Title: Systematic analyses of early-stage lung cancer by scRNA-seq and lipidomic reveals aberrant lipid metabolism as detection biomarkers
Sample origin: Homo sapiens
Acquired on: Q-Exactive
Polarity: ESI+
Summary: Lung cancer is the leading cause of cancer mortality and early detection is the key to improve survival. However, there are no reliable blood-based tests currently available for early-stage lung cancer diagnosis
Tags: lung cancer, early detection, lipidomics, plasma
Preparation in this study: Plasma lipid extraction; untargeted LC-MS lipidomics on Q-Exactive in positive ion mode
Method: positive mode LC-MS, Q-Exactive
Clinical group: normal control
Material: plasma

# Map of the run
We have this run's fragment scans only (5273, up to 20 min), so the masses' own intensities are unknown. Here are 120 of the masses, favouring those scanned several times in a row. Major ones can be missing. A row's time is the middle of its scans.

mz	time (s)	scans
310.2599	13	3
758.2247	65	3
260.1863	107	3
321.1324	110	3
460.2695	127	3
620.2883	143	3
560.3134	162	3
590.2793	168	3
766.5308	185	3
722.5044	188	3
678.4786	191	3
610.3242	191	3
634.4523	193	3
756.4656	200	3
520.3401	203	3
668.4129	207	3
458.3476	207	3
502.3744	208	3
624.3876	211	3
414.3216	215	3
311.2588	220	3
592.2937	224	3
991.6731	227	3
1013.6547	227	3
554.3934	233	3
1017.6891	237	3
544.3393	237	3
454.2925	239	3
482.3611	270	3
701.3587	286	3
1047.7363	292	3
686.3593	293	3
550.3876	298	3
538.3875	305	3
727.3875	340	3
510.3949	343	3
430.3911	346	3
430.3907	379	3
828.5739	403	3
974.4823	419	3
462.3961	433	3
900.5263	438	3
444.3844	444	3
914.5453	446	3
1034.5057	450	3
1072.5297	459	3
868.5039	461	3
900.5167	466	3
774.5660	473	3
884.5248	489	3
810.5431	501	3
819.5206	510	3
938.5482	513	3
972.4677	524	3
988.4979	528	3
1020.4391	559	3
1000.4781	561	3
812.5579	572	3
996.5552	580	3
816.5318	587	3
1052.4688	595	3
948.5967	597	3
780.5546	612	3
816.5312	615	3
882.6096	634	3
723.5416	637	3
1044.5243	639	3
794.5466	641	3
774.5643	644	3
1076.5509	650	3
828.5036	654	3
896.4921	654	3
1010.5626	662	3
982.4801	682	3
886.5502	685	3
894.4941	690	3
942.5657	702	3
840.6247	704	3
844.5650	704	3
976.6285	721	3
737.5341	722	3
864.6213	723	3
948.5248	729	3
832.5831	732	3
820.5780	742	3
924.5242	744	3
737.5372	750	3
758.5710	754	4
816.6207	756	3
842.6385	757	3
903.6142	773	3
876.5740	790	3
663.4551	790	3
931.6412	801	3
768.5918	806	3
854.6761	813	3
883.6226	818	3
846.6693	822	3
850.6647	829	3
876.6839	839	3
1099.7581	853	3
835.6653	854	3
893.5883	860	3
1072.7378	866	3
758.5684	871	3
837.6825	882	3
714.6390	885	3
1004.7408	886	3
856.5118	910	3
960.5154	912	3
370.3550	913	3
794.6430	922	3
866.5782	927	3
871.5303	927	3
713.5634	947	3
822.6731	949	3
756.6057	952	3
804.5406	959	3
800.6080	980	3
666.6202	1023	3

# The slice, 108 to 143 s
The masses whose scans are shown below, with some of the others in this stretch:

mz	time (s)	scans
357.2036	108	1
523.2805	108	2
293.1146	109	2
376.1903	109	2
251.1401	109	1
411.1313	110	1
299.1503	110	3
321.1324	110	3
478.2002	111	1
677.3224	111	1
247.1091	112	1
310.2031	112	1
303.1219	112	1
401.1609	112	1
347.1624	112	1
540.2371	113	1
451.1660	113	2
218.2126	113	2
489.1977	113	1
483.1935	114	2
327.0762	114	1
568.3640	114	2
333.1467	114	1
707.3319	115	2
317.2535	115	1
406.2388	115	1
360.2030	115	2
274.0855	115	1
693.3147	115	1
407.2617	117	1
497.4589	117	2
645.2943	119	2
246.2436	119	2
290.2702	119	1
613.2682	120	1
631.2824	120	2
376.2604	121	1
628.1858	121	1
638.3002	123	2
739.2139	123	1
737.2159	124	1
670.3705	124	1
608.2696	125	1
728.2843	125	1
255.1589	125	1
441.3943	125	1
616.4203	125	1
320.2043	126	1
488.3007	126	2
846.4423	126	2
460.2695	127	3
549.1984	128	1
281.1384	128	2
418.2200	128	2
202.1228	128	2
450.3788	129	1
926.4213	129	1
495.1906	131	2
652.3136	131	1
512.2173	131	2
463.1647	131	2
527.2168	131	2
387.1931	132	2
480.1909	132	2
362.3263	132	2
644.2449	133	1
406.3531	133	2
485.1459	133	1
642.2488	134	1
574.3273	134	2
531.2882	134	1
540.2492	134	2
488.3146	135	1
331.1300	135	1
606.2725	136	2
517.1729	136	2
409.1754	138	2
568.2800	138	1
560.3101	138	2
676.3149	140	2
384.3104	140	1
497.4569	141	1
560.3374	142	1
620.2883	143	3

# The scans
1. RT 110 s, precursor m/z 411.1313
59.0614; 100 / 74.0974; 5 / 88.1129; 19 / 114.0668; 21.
Low-mass fragments fit 88.1129 C5H14N+, 74.0974 C4H12N+, 59.0614 C2H7N2+. Tentative formulas, best first: C20H19N4O6+, score 0.15. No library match.

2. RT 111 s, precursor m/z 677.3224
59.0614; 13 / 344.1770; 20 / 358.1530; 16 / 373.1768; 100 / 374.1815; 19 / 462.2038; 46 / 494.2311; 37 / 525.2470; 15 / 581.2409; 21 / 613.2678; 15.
Best ion formula, uncertain: C36H45N4O9+.
Assigned peaks: 59.0614 C2H7N2+; 344.1770 C22H22N3O+; 358.1530 C16H24NO8+; 462.2038 C26H28N3O5+; 494.2311 C27H32N3O6+; 581.2409 C33H33N4O6+; 613.2678 C34H37N4O7+

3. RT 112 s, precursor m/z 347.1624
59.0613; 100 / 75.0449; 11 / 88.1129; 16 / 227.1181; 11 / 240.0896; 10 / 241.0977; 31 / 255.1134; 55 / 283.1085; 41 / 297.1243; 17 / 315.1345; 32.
C18H23N2O5+; most likely C18H22N2O5 as [M+H]+. No structure assigned. This scan alone may not settle the call.
Assigned peaks: 59.0613 C2H7N2+; 75.0449 C3H7O2+; 88.1129 C5H14N+; 227.1181 C14H15N2O+; 240.0896 C11H14NO5+; 241.0977 C14H13N2O2+; 255.1134 C15H15N2O2+ loss of C3H8O3; 283.1085 C16H15N2O3+; 297.1243 C17H17N2O3+; 315.1345 C17H19N2O4+ loss of CH4O

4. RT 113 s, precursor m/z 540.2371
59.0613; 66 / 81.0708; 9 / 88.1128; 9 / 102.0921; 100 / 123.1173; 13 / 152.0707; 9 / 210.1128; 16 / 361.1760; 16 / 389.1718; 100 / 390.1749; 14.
Low-mass fragments fit 88.1128 C5H14N+, 81.0708 C6H9+, 59.0613 C2H7N2+. No formula scored well. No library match.

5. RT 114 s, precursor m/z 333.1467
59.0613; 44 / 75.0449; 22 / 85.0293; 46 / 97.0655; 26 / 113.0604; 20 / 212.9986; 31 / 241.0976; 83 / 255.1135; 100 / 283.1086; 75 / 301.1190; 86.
C17H21N2O5+; most likely C17H20N2O5 as [M+H]+. No structure assigned. This scan alone may not settle the call.
Assigned peaks: 59.0613 C2H7N2+; 75.0449 C3H7O2+; 85.0293 C4H5O2+; 97.0655 C6H9O+; 113.0604 C6H9O2+; 241.0976 C14H13N2O2+ loss of C3H8O3; 255.1135 C15H15N2O2+ loss of C2H6O3; 283.1086 C16H15N2O3+; 301.1190 C16H17N2O4+ loss of CH4O

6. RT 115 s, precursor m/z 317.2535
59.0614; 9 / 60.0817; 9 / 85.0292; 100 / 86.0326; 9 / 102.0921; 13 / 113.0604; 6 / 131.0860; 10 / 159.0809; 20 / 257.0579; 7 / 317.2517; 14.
Low-mass fragments fit 85.0292 C4H5O2+, 60.0817 C3H10N+, 59.0614 C2H7N2+. No formula scored well. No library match.

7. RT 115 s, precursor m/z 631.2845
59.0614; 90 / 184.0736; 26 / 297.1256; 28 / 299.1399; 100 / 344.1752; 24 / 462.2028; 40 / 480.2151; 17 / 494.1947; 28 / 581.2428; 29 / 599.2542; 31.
Low-mass fragments fit 59.0614 C2H7N2+. No formula scored well. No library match.

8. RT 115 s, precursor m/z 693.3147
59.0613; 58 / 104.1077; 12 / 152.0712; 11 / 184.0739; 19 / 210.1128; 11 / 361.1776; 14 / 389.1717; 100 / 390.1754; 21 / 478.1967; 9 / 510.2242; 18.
Appears at about the same time as scan 3, and together they fit one molecule, C18H22N2O5, as [M+H]+ there and [2M+H]+ here. Going by this scan only: Low-mass fragments fit 104.1077 C5H14NO+, 59.0613 C2H7N2+. No formula scored well. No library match.

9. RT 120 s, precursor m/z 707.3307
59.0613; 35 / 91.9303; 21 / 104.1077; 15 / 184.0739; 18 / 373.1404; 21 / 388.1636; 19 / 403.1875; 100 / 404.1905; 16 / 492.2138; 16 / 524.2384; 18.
Low-mass fragments fit 104.1077 C5H14NO+, 59.0613 C2H7N2+. No formula scored well. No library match.

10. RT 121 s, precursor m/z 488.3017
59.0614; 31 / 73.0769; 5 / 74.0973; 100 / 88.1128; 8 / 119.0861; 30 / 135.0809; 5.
[M+Na]+ of C26H43NO6; a weak lead is glycocholic acid, CC(CCC(=O)NCC(=O)O)C1CCC2C3C(O)CC4CC(O)CCC4(C)C3CC(O)C12C or something close to it. This ion alone may not settle the call.
Assigned peaks: 74.0973 C4H12N+; 88.1128 C5H14N+; 119.0861 C9H11+; 135.0809 C9H11O+

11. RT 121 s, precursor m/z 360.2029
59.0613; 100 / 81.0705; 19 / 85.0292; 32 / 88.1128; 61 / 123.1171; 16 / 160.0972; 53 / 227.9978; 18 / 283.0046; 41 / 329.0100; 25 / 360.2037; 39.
Best ion formula, uncertain: C17H30NO7+. The call may need more than this one scan.
Assigned peaks: 81.0705 C6H9+; 85.0292 C4H5O2+; 88.1128 C5H14N+; 123.1171 C9H15+; 160.0972 C7H14NO3+; 360.2037 C17H30NO7+ precursor

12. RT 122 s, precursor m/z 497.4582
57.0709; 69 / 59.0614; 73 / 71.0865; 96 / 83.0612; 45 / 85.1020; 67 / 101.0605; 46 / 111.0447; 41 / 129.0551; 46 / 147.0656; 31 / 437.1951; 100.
Best ion formula, uncertain: C31H61O4+. Class: Fatty Acyls.
Assigned peaks: 57.0709 C4H9+; 71.0865 C5H11+; 85.1020 C6H13+; 101.0605 C5H9O2+; 111.0447 C6H7O2+; 129.0551 C6H9O3+; 147.0656 C6H11O4+

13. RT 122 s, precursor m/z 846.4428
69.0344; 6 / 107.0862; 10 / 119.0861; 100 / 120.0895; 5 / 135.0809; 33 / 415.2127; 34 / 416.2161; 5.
Low-mass fragments fit 119.0861 C9H11+, 107.0862 C8H11+. No formula scored well. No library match.

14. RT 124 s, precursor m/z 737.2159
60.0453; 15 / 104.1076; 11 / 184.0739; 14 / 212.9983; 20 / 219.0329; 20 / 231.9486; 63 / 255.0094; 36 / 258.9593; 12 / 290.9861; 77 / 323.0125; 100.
Low-mass fragments fit 104.1076 C5H14NO+, 60.0453 C2H6NO+. No formula scored well. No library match.

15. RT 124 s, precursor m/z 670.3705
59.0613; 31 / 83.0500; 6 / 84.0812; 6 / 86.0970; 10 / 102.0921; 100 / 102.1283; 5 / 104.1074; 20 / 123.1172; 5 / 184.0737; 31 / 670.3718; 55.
Low-mass fragments fit 104.1074 C5H14NO+, 86.0970 C5H12N+, 84.0812 C5H10N+, 59.0613 C2H7N2+. No formula scored well. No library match.

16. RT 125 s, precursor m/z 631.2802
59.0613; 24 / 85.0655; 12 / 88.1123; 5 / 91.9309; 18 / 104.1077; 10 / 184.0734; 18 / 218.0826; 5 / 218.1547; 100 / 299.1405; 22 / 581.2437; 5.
Best ion formula, uncertain: C34H39N4O8+. This scan alone may not settle the call.
Assigned peaks: 59.0613 C2H7N2+; 85.0655 C5H9O+; 88.1123 C5H14N+; 104.1077 C5H14NO+; 218.0826 C12H12NO3+; 218.1547 C14H20NO+; 299.1405 C17H19N2O3+; 581.2437 C33H33N4O6+

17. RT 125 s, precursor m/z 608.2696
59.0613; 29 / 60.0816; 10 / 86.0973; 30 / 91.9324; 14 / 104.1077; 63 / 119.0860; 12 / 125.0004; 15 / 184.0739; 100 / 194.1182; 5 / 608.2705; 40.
Low-mass fragments fit 119.0860 C9H11+, 104.1077 C5H14NO+, 86.0973 C5H12N+, 60.0816 C3H10N+, 59.0613 C2H7N2+. No formula scored well. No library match.

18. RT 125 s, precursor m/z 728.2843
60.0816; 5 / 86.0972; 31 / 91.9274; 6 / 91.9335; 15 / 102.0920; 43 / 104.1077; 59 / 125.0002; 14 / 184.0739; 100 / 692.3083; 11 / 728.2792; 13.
Losses from the precursor: HCl to 692.3083. Low-mass fragments fit 104.1077 C5H14NO+, 86.0972 C5H12N+, 60.0816 C3H10N+. No formula scored well. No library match.

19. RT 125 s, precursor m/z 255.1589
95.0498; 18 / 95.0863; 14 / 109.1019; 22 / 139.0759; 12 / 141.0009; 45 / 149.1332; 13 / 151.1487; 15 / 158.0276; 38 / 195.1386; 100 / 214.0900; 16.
C14H23O4+; most likely C14H22O4 as [M+H]+. No structure assigned.
Assigned peaks: 95.0498 C6H7O+; 95.0863 C7H11+; 109.1019 C8H13+; 139.0759 C8H11O2+; 149.1332 C11H17+; 151.1487 C11H19+; 195.1386 C12H19O2+ loss of C2H4O2

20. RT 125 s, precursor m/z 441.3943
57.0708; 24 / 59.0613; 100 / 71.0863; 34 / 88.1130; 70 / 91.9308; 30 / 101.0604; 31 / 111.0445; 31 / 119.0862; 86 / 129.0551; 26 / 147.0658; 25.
C27H53O4+; most likely C27H52O4 as [M+H]+. No structure assigned. Class: Fatty Acyls.
Assigned peaks: 57.0708 C4H9+; 71.0863 C5H11+; 101.0604 C5H9O2+; 111.0445 C6H7O2+; 119.0862 C9H11+; 129.0551 C6H9O3+; 147.0658 C6H11O4+
Candidates for C27H52O4 [M+H]+, with the chance of each: CCCCCCCCCCCCCOC(=O)CCCCC(=O)OCCCCCCCC (in silico): 0.14; not listed: 0.86

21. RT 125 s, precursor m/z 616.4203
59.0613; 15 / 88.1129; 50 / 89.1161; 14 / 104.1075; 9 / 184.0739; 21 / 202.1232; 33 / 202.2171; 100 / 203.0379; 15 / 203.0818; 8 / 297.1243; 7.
Low-mass fragments fit 104.1075 C5H14NO+, 88.1129 C5H14N+, 59.0613 C2H7N2+. No formula scored well. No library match.

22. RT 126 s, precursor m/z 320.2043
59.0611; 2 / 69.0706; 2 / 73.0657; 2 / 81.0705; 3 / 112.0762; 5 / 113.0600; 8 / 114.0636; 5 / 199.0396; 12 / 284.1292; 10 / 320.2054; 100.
Low-mass fragments fit 81.0705 C6H9+, 69.0706 C5H9+, 59.0611 C2H7N2+. No formula scored well. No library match.

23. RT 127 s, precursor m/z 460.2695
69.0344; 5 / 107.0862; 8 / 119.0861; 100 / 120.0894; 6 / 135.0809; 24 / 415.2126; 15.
Losses from the precursor: C2H7N to 415.2126. Low-mass fragments fit 119.0861 C9H11+, 107.0862 C8H11+. No formula scored well. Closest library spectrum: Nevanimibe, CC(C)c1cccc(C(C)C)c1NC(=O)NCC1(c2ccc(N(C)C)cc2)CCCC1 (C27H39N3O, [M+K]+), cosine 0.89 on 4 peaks; too weak to name it.

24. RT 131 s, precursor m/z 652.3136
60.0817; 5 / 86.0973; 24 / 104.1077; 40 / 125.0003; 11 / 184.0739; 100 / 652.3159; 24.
Low-mass fragments fit 104.1077 C5H14NO+, 86.0973 C5H12N+, 60.0817 C3H10N+. No formula scored well. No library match.

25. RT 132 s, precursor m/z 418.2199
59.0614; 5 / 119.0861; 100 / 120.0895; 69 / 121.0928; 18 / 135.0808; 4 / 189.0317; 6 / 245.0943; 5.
Low-mass fragments fit 119.0861 C9H11+, 59.0614 C2H7N2+. No formula scored well. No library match.

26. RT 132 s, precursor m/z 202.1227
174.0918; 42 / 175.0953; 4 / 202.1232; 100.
Tentatively 6-ethoxy-2,4-dimethylquinoline, CCOc1ccc2nc(C)cc(C)c2c1 (C13H15NO, [M+H]+).
Assigned peaks: 174.0918 C11H12NO+ loss of C2H4; 202.1232 C13H16NO+ precursor
Candidates for C13H15NO [M+H]+, with the chance of each: 6-ethoxy-2,4-dimethylquinoline, CCOc1ccc2nc(C)cc(C)c2c1: 0.66; not listed: 0.34

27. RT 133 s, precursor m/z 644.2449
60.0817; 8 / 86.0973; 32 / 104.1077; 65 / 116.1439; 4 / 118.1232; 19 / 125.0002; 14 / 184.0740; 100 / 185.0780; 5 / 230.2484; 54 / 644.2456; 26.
Low-mass fragments fit 118.1232 C6H16NO+, 104.1077 C5H14NO+, 86.0973 C5H12N+, 60.0817 C3H10N+. No formula scored well. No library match.

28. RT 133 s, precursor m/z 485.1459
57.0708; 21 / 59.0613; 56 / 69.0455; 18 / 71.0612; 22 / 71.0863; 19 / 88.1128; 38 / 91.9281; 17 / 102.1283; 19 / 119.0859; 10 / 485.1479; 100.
Best ion formula, uncertain: C20H32NaO8P2+. This ion alone may not settle the call.

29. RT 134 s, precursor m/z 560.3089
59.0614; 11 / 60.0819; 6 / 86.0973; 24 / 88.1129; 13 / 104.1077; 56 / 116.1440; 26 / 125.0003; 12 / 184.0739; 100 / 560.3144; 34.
Tentatively the lipid LPC 18:1 (C26H52NO7P, [M+K]+).
Assigned peaks: 60.0819 C3H10N+; 86.0973 C5H12N+; 88.1129 C5H14N+; 104.1077 C5H14NO+; 116.1440 C7H18N+; 560.3144 C26H52KNO7P+ precursor

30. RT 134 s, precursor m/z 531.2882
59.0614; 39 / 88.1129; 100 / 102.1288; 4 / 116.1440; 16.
Low-mass fragments fit 116.1440 C7H18N+, 88.1129 C5H14N+, 59.0614 C2H7N2+. No formula scored well. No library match.

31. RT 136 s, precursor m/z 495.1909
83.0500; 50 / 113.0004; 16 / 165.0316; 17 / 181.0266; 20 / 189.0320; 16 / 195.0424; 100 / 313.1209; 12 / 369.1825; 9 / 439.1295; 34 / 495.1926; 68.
Losses from the precursor: C4H8 to 439.1295. Tentative formulas, best first: C21H37O9P2+, score 0.24. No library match.

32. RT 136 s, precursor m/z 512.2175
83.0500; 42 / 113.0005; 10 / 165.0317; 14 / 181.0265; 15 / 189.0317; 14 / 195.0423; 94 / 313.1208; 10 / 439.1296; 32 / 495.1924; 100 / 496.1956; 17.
Losses from the precursor: NH3 to 495.1924. Tentative formulas, best first: C28H31N3NaO5+, score 0.10. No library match.

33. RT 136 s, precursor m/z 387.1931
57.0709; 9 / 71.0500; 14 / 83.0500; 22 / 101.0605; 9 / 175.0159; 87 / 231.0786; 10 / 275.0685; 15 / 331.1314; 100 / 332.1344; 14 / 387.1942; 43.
Best ion formula, uncertain: C21H27N2O5+.
Assigned peaks: 57.0709 C4H9+; 71.0500 C4H7O+; 83.0500 C5H7O+; 101.0605 C5H9O2+; 231.0786 C12H11N2O3+; 275.0685 C13H11N2O5+; 331.1314 C17H19N2O5+ loss of C4H8; 387.1942 C21H27N2O5+ precursor

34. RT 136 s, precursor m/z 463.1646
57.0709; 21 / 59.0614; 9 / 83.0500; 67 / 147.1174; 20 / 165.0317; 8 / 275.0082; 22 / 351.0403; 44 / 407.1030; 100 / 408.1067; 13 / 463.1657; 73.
Reads as metal adduct ion.

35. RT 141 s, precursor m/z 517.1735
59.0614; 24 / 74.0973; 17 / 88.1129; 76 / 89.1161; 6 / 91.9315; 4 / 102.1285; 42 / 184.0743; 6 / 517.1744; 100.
Low-mass fragments fit 102.1285 C6H16N+, 88.1129 C5H14N+, 74.0973 C4H12N+, 59.0614 C2H7N2+. No formula scored well. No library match.

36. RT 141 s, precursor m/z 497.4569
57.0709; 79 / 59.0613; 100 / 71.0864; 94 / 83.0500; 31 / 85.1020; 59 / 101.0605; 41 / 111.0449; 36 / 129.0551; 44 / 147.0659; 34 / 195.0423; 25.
The ion is C31H61O4+. Class: Fatty Acyls.
Assigned peaks: 57.0709 C4H9+; 71.0864 C5H11+; 83.0500 C5H7O+; 85.1020 C6H13+; 101.0605 C5H9O2+; 111.0449 C6H7O2+; 129.0551 C6H9O3+; 147.0659 C6H11O4+

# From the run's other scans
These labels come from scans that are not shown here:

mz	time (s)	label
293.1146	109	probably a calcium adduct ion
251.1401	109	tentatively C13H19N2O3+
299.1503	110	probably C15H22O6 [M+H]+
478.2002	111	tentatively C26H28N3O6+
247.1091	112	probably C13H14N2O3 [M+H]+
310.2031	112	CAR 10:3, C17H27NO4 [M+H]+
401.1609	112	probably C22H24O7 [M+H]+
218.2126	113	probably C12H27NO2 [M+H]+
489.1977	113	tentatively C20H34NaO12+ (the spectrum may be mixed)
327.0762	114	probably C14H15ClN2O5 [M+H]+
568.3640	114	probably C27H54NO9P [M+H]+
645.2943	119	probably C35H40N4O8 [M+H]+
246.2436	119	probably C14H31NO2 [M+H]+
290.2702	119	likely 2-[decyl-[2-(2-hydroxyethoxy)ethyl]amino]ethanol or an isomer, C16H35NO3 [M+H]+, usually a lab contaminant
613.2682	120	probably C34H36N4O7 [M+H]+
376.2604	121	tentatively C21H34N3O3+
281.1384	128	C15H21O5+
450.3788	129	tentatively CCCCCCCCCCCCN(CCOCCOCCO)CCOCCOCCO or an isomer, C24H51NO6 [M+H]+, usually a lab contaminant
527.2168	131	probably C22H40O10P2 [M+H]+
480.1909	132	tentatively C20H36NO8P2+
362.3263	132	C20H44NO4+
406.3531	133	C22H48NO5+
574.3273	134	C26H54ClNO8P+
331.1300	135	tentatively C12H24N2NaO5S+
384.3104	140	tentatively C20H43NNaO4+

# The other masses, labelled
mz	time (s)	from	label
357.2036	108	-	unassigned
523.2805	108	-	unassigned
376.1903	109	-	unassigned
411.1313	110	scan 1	unassigned
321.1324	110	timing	probably [M+Na]+ of the molecule that gives 299.1503 (C15H22O6)
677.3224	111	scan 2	tentatively C36H45N4O9+
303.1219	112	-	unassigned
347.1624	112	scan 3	probably C18H22N2O5 [M+H]+
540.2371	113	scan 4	unassigned
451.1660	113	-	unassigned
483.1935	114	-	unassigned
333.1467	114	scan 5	probably C17H20N2O5 [M+H]+
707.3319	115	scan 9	unassigned
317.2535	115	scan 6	unassigned
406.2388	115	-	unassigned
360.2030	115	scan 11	tentatively C17H30NO7+
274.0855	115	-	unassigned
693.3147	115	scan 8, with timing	probably [2M+H]+ of the molecule that gives 347.1624 (C18H22N2O5)
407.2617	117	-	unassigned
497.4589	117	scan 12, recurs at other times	tentatively C31H61O4+ (perhaps background, or a peak's tail)
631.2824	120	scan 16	tentatively C34H39N4O8+
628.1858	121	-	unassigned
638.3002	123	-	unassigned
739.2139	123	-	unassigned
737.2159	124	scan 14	unassigned
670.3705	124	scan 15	unassigned
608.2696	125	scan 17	unassigned
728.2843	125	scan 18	unassigned
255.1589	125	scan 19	probably C14H22O4 [M+H]+
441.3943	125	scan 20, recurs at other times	probably C27H52O4 [M+H]+ (perhaps background, or a peak's tail)
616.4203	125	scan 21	unassigned
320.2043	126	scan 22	unassigned
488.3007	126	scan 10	tentatively glycocholic acid or an isomer, C26H43NO6 [M+Na]+
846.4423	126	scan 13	unassigned
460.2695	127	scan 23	unassigned
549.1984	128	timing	probably [M+Na]+ of the molecule that gives 527.2168 (C22H40O10P2)
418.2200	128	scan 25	unassigned
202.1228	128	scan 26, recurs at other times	tentatively 6-ethoxy-2,4-dimethylquinoline, C13H15NO [M+H]+ (perhaps background, or a peak's tail)
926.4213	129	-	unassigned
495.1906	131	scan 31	unassigned
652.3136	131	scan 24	unassigned
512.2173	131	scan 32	unassigned
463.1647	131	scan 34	probably a metal adduct ion
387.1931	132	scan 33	tentatively C21H27N2O5+
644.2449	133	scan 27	unassigned
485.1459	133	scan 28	tentatively C20H32NaO8P2+
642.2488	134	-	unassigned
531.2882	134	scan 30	unassigned
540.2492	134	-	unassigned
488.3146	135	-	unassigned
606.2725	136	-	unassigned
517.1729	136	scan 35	unassigned
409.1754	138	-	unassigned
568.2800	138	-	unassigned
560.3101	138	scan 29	tentatively LPC 18:1, C26H52NO7P [M+K]+
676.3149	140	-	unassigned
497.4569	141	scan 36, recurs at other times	C31H61O4+ (perhaps background, or a peak's tail)
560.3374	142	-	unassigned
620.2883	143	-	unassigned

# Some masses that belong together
- At 110 s, 2 masses probably come from one molecule, C15H22O6: 299.1503 [M+H]+ and 321.1324 [M+Na]+.
- At 112 s, 2 masses probably come from one molecule, C18H22N2O5: 347.1624 [M+H]+ and 693.3147 [2M+H]+.
- At 131 s, 2 masses probably come from one molecule, C22H40O10P2: 527.2168 [M+H]+ and 549.1984 [M+Na]+.